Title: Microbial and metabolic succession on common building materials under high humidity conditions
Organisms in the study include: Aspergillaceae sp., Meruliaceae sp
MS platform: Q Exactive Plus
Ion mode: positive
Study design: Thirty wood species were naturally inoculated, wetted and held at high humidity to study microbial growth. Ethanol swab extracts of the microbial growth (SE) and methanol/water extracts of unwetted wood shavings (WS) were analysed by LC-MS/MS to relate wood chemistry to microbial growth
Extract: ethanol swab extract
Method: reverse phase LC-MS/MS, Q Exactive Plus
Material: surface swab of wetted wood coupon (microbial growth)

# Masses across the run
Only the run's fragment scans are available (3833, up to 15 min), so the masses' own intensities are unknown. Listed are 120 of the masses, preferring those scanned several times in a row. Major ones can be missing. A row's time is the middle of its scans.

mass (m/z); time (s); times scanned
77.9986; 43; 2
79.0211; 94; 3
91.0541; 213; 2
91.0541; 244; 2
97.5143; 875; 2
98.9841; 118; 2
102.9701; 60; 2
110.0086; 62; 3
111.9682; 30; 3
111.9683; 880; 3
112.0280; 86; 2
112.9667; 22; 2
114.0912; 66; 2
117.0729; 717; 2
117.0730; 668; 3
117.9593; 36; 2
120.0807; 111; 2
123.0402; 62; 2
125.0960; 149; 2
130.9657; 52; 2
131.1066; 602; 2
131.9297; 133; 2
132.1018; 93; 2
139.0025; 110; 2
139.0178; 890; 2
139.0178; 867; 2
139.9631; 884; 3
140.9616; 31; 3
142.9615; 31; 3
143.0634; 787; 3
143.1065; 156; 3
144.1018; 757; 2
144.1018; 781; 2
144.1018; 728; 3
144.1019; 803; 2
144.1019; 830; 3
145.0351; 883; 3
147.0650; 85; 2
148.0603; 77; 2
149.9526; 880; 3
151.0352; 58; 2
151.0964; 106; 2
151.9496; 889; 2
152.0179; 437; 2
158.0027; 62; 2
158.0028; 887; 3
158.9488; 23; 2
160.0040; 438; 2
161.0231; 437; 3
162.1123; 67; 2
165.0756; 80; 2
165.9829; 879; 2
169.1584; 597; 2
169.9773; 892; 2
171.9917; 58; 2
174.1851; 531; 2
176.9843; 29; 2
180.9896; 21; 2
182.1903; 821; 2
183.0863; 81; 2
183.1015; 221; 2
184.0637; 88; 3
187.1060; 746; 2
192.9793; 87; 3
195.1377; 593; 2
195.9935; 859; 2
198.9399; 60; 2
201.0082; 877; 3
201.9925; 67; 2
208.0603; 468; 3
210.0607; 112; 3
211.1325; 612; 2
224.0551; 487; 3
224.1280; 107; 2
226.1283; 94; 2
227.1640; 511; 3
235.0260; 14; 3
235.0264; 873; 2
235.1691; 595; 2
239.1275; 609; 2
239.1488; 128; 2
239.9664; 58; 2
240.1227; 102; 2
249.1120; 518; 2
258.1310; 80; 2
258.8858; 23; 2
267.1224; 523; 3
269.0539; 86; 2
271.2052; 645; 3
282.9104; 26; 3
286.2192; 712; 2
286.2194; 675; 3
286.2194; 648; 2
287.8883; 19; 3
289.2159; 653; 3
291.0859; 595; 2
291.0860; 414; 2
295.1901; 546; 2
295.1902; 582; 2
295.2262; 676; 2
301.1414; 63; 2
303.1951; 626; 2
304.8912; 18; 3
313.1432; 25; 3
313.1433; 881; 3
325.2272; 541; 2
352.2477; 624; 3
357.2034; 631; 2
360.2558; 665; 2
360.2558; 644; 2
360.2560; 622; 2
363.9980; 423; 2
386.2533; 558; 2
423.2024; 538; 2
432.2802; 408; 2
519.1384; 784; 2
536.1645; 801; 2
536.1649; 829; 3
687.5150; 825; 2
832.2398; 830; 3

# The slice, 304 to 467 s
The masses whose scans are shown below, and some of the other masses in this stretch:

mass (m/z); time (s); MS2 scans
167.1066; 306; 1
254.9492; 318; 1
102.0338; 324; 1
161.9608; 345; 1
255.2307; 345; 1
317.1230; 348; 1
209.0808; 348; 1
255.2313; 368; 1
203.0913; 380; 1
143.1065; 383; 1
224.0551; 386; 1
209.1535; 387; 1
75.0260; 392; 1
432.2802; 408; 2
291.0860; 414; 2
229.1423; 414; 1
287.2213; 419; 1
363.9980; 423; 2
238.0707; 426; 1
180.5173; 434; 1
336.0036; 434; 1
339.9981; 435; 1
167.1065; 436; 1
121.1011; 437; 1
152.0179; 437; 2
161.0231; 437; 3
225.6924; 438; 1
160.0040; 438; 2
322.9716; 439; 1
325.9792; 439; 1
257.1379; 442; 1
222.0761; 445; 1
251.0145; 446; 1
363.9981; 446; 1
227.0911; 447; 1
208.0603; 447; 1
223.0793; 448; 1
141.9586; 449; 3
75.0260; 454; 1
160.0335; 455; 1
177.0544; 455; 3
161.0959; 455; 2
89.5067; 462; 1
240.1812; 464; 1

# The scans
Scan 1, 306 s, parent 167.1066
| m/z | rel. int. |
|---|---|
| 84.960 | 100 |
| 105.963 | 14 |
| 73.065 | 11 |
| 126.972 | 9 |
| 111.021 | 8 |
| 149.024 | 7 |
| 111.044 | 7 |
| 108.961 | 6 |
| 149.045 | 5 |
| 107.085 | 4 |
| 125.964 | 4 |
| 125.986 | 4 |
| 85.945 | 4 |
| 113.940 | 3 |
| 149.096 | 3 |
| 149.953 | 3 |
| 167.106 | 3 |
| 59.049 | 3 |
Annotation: Likely formula C10H14O2 ([M+H]+, ion C10H15O2+). Much of the strong signal is not assigned to this ion.

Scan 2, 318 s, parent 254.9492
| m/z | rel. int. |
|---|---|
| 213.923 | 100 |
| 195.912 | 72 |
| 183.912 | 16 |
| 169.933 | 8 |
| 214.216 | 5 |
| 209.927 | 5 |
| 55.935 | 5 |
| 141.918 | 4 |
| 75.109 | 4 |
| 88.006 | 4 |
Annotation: Reads as inorganic or metal-containing ion. Confidence 0.80.

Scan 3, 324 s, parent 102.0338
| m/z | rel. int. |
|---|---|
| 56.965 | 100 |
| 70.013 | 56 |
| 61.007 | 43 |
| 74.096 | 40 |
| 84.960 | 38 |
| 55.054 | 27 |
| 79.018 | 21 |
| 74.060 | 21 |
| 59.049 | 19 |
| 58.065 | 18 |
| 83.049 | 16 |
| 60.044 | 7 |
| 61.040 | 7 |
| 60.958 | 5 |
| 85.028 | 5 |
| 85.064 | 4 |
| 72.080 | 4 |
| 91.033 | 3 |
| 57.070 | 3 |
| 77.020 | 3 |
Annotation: No confident match or formula.

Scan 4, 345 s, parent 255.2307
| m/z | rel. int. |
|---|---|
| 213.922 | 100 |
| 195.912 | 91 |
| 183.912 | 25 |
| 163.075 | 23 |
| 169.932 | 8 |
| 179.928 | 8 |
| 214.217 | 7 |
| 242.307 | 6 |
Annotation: Reads as inorganic or metal-containing ion. Confidence 0.80.

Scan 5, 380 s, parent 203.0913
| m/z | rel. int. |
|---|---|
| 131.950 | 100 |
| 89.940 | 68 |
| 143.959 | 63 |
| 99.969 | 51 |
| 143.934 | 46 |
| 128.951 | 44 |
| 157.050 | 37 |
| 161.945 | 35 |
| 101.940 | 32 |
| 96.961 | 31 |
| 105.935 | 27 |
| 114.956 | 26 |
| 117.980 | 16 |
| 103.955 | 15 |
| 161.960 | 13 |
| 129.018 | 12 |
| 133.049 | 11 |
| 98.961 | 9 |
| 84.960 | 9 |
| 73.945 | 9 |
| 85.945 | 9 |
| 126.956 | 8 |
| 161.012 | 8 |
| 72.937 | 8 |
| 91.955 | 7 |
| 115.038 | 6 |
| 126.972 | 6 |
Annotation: Reads as inorganic or metal-containing ion. Confidence 0.80.

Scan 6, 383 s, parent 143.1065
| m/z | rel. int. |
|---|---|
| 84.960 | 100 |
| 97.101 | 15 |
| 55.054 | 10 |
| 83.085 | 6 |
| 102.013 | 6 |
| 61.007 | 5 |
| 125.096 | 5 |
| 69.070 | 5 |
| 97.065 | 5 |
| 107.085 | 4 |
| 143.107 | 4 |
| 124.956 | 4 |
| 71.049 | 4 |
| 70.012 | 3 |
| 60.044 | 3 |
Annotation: Neutral losses: CH2O2 to 97.101. Fragments: 97.101 C7H13+, 55.054 C4H7+. Likely formula C8H14O2 ([M+H]+, ion C8H15O2+). Much of the strong signal is not assigned to this ion.

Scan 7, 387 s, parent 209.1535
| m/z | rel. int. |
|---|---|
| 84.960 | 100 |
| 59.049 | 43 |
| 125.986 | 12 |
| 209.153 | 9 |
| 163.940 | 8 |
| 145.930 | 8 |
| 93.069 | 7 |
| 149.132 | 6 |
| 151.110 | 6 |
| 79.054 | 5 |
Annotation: Composition C13H21O2+; not identified further. This scan alone may not settle the call. Much of the strong signal is not assigned to this ion.

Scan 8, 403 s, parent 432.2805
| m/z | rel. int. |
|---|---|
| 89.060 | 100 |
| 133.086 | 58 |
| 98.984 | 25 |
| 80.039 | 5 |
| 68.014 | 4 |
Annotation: Fragment formulas: 133.086 C6H13O3+, 89.060 C4H9O2+. Composition C18H42NO10+; not identified further. Confidence 0.96.

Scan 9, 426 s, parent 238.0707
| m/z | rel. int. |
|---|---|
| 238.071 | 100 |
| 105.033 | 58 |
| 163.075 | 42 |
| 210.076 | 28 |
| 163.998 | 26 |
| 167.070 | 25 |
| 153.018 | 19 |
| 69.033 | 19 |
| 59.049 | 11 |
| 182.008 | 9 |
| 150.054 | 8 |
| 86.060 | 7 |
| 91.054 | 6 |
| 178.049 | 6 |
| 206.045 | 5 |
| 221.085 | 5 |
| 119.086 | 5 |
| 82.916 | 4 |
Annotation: Assigned ions: 210.076 C10H12NO4+, 167.070 C9H11O3+, 163.075 C10H11O2+, 105.033 C7H5O+. Likely formula C11H11NO5 ([M+H]+, ion C11H12NO5+). Confidence 0.96.

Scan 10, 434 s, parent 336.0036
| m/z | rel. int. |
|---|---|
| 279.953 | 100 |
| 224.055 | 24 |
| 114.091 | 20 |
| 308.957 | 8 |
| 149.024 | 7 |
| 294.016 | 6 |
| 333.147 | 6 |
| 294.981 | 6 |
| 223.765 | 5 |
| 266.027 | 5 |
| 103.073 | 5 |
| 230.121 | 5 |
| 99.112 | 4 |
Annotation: Ranked ion formulas (unconfirmed): C13H12ClKNO5+, score 0.08.

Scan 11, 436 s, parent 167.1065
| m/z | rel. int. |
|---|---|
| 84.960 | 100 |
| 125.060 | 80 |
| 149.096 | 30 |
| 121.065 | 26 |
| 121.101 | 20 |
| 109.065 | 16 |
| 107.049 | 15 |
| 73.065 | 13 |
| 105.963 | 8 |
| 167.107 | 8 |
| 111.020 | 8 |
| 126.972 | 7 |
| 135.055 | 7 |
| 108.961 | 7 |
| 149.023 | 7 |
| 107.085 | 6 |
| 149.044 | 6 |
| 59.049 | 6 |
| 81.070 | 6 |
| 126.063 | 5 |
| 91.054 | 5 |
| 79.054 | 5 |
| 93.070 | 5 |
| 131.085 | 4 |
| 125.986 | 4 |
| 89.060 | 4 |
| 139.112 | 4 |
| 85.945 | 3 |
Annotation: Neutral losses: H2O to 149.096, C3H6 to 125.060, CH2O2 to 121.101, C2H6O to 121.065. Fragment formulas: 149.096 C10H13O+, 125.060 C7H9O2+. Likely formula C10H14O2 ([M+H]+, ion C10H15O2+). Confidence 0.83.

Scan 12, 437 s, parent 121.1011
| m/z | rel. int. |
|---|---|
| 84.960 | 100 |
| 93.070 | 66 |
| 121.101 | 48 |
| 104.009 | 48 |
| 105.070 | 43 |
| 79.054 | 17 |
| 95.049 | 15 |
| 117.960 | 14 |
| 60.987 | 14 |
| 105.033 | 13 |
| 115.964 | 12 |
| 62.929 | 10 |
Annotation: Neutral losses: C2H4 to 93.070, C3H6 to 79.054. Fragments: 105.070 C8H9+, 93.070 C7H9+. Tentative composition C9H13+.

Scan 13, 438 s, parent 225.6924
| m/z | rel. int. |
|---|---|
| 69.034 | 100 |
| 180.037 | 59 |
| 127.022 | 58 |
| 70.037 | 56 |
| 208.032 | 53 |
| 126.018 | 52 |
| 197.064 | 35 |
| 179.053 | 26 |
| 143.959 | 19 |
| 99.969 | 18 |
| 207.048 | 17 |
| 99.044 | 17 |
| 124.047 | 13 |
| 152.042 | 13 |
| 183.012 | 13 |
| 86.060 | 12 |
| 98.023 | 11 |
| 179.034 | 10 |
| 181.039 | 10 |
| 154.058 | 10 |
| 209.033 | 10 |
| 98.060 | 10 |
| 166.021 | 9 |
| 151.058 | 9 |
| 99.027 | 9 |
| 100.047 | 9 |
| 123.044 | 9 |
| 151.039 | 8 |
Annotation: No confident match or formula.

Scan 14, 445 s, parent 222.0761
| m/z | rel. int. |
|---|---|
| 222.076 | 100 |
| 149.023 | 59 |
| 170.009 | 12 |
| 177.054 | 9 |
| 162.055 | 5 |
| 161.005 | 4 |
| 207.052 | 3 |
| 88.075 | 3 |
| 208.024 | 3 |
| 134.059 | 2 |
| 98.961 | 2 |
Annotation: Peaks explained: 177.054 C10H9O3+, 149.023 C8H5O3+. Composition C11H12NO4+; not identified further. Confidence 0.99.

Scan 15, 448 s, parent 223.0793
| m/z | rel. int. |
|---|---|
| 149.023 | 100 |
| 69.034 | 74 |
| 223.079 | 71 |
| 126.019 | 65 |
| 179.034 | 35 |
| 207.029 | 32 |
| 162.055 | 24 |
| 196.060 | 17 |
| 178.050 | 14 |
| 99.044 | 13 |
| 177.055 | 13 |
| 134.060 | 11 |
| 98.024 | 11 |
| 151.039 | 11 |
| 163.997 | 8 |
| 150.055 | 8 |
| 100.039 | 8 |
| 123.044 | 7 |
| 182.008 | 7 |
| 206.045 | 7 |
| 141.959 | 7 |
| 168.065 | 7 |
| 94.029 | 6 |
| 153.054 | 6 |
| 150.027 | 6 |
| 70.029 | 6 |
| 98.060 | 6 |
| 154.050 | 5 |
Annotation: Composition C11H12NO4+; not identified further. The selected precursor is its M+1 isotope peak. Confidence 0.96.

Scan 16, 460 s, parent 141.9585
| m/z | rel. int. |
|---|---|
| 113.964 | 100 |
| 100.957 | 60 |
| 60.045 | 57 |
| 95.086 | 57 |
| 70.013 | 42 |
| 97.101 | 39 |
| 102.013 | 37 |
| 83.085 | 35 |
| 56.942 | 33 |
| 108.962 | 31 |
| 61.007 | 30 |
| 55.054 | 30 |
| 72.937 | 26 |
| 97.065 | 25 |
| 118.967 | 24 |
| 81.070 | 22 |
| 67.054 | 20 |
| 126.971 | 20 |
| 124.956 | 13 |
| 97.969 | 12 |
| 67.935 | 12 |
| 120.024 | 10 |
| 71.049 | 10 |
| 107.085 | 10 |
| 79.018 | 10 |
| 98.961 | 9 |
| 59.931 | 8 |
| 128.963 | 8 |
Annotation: Likely iron adduct ion: FeC3H4NO2+. Confidence 0.97.

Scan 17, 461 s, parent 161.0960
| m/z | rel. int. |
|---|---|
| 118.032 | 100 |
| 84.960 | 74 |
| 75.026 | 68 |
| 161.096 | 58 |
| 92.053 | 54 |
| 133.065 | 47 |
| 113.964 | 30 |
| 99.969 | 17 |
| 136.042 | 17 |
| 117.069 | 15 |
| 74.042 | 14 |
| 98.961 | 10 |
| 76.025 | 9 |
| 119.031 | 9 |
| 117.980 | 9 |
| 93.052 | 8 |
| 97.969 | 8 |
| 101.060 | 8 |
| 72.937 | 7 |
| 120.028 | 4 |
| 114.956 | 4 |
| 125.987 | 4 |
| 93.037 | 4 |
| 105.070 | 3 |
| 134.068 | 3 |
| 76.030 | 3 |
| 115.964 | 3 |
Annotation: Neutral losses: C2H4 to 133.065. Tentative composition C11H13O+. Possibly formed in the source. Much of the strong signal is not assigned to this ion.

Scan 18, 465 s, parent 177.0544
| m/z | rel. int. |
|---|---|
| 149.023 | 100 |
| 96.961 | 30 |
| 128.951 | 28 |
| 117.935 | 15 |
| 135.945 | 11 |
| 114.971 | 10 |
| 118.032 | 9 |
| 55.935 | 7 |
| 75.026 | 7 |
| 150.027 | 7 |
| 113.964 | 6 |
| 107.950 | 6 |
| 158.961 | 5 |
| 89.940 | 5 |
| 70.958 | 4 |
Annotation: Neutral losses: C2H4 to 149.023. Tentatively Monoethyl phthalate, CCOC(=O)c1ccccc1C(=O)O (C10H10O4, [M+H-H2O]+). Confidence 0.52.
Ranked candidates for C10H10O4 [M+H-H2O]+:
  Monoethyl phthalate, CCOC(=O)c1ccccc1C(=O)O, p=0.52
  none of these, p=0.48

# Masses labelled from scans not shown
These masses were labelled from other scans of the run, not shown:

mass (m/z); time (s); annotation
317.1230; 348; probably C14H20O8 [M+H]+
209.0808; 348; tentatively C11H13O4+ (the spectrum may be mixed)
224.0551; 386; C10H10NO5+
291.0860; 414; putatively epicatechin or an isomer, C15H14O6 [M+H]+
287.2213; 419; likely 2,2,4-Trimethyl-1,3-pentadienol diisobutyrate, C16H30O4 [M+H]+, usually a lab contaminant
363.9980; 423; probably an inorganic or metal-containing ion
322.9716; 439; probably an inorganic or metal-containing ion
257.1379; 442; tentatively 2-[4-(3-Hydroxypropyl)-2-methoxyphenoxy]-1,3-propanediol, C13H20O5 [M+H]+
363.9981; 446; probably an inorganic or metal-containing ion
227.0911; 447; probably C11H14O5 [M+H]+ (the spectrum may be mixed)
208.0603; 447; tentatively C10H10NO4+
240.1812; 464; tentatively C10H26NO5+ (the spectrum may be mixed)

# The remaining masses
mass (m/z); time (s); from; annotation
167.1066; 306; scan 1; probably C10H14O2 [M+H]+ (the spectrum may be mixed)
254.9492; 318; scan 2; probably an inorganic or metal-containing ion
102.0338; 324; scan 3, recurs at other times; unlabelled (perhaps background, or a peak's tail)
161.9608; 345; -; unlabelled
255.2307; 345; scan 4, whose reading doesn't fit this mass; unlabelled
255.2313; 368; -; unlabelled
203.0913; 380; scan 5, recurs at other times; probably an inorganic or metal-containing ion (perhaps background, or a peak's tail)
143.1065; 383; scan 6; probably C8H14O2 [M+H]+ (the spectrum may be mixed)
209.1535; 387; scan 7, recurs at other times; probably C13H21O2+ (the spectrum may be mixed) (perhaps background, or a peak's tail)
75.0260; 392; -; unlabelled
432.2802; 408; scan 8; C18H42NO10+
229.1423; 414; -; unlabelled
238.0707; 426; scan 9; probably C11H11NO5 [M+H]+
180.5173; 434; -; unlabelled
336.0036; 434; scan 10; unlabelled
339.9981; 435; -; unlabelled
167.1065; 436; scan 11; probably C10H14O2 [M+H]+
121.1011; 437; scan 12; tentatively C9H13+
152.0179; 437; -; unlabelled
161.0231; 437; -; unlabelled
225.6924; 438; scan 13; unlabelled
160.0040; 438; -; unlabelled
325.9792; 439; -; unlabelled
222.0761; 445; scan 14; C11H12NO4+
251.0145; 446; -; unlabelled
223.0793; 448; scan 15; perhaps an isotope peak of C11H12NO4+
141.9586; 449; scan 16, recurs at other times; probably an iron adduct ion (perhaps background, or a peak's tail)
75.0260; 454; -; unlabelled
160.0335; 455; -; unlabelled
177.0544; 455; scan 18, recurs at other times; tentatively Monoethyl phthalate, C10H10O4 [M+H-H2O]+, usually a lab contaminant (perhaps background, or a peak's tail)
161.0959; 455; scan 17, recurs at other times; tentatively C11H13O+ (the spectrum may be mixed) (perhaps background, or a peak's tail)
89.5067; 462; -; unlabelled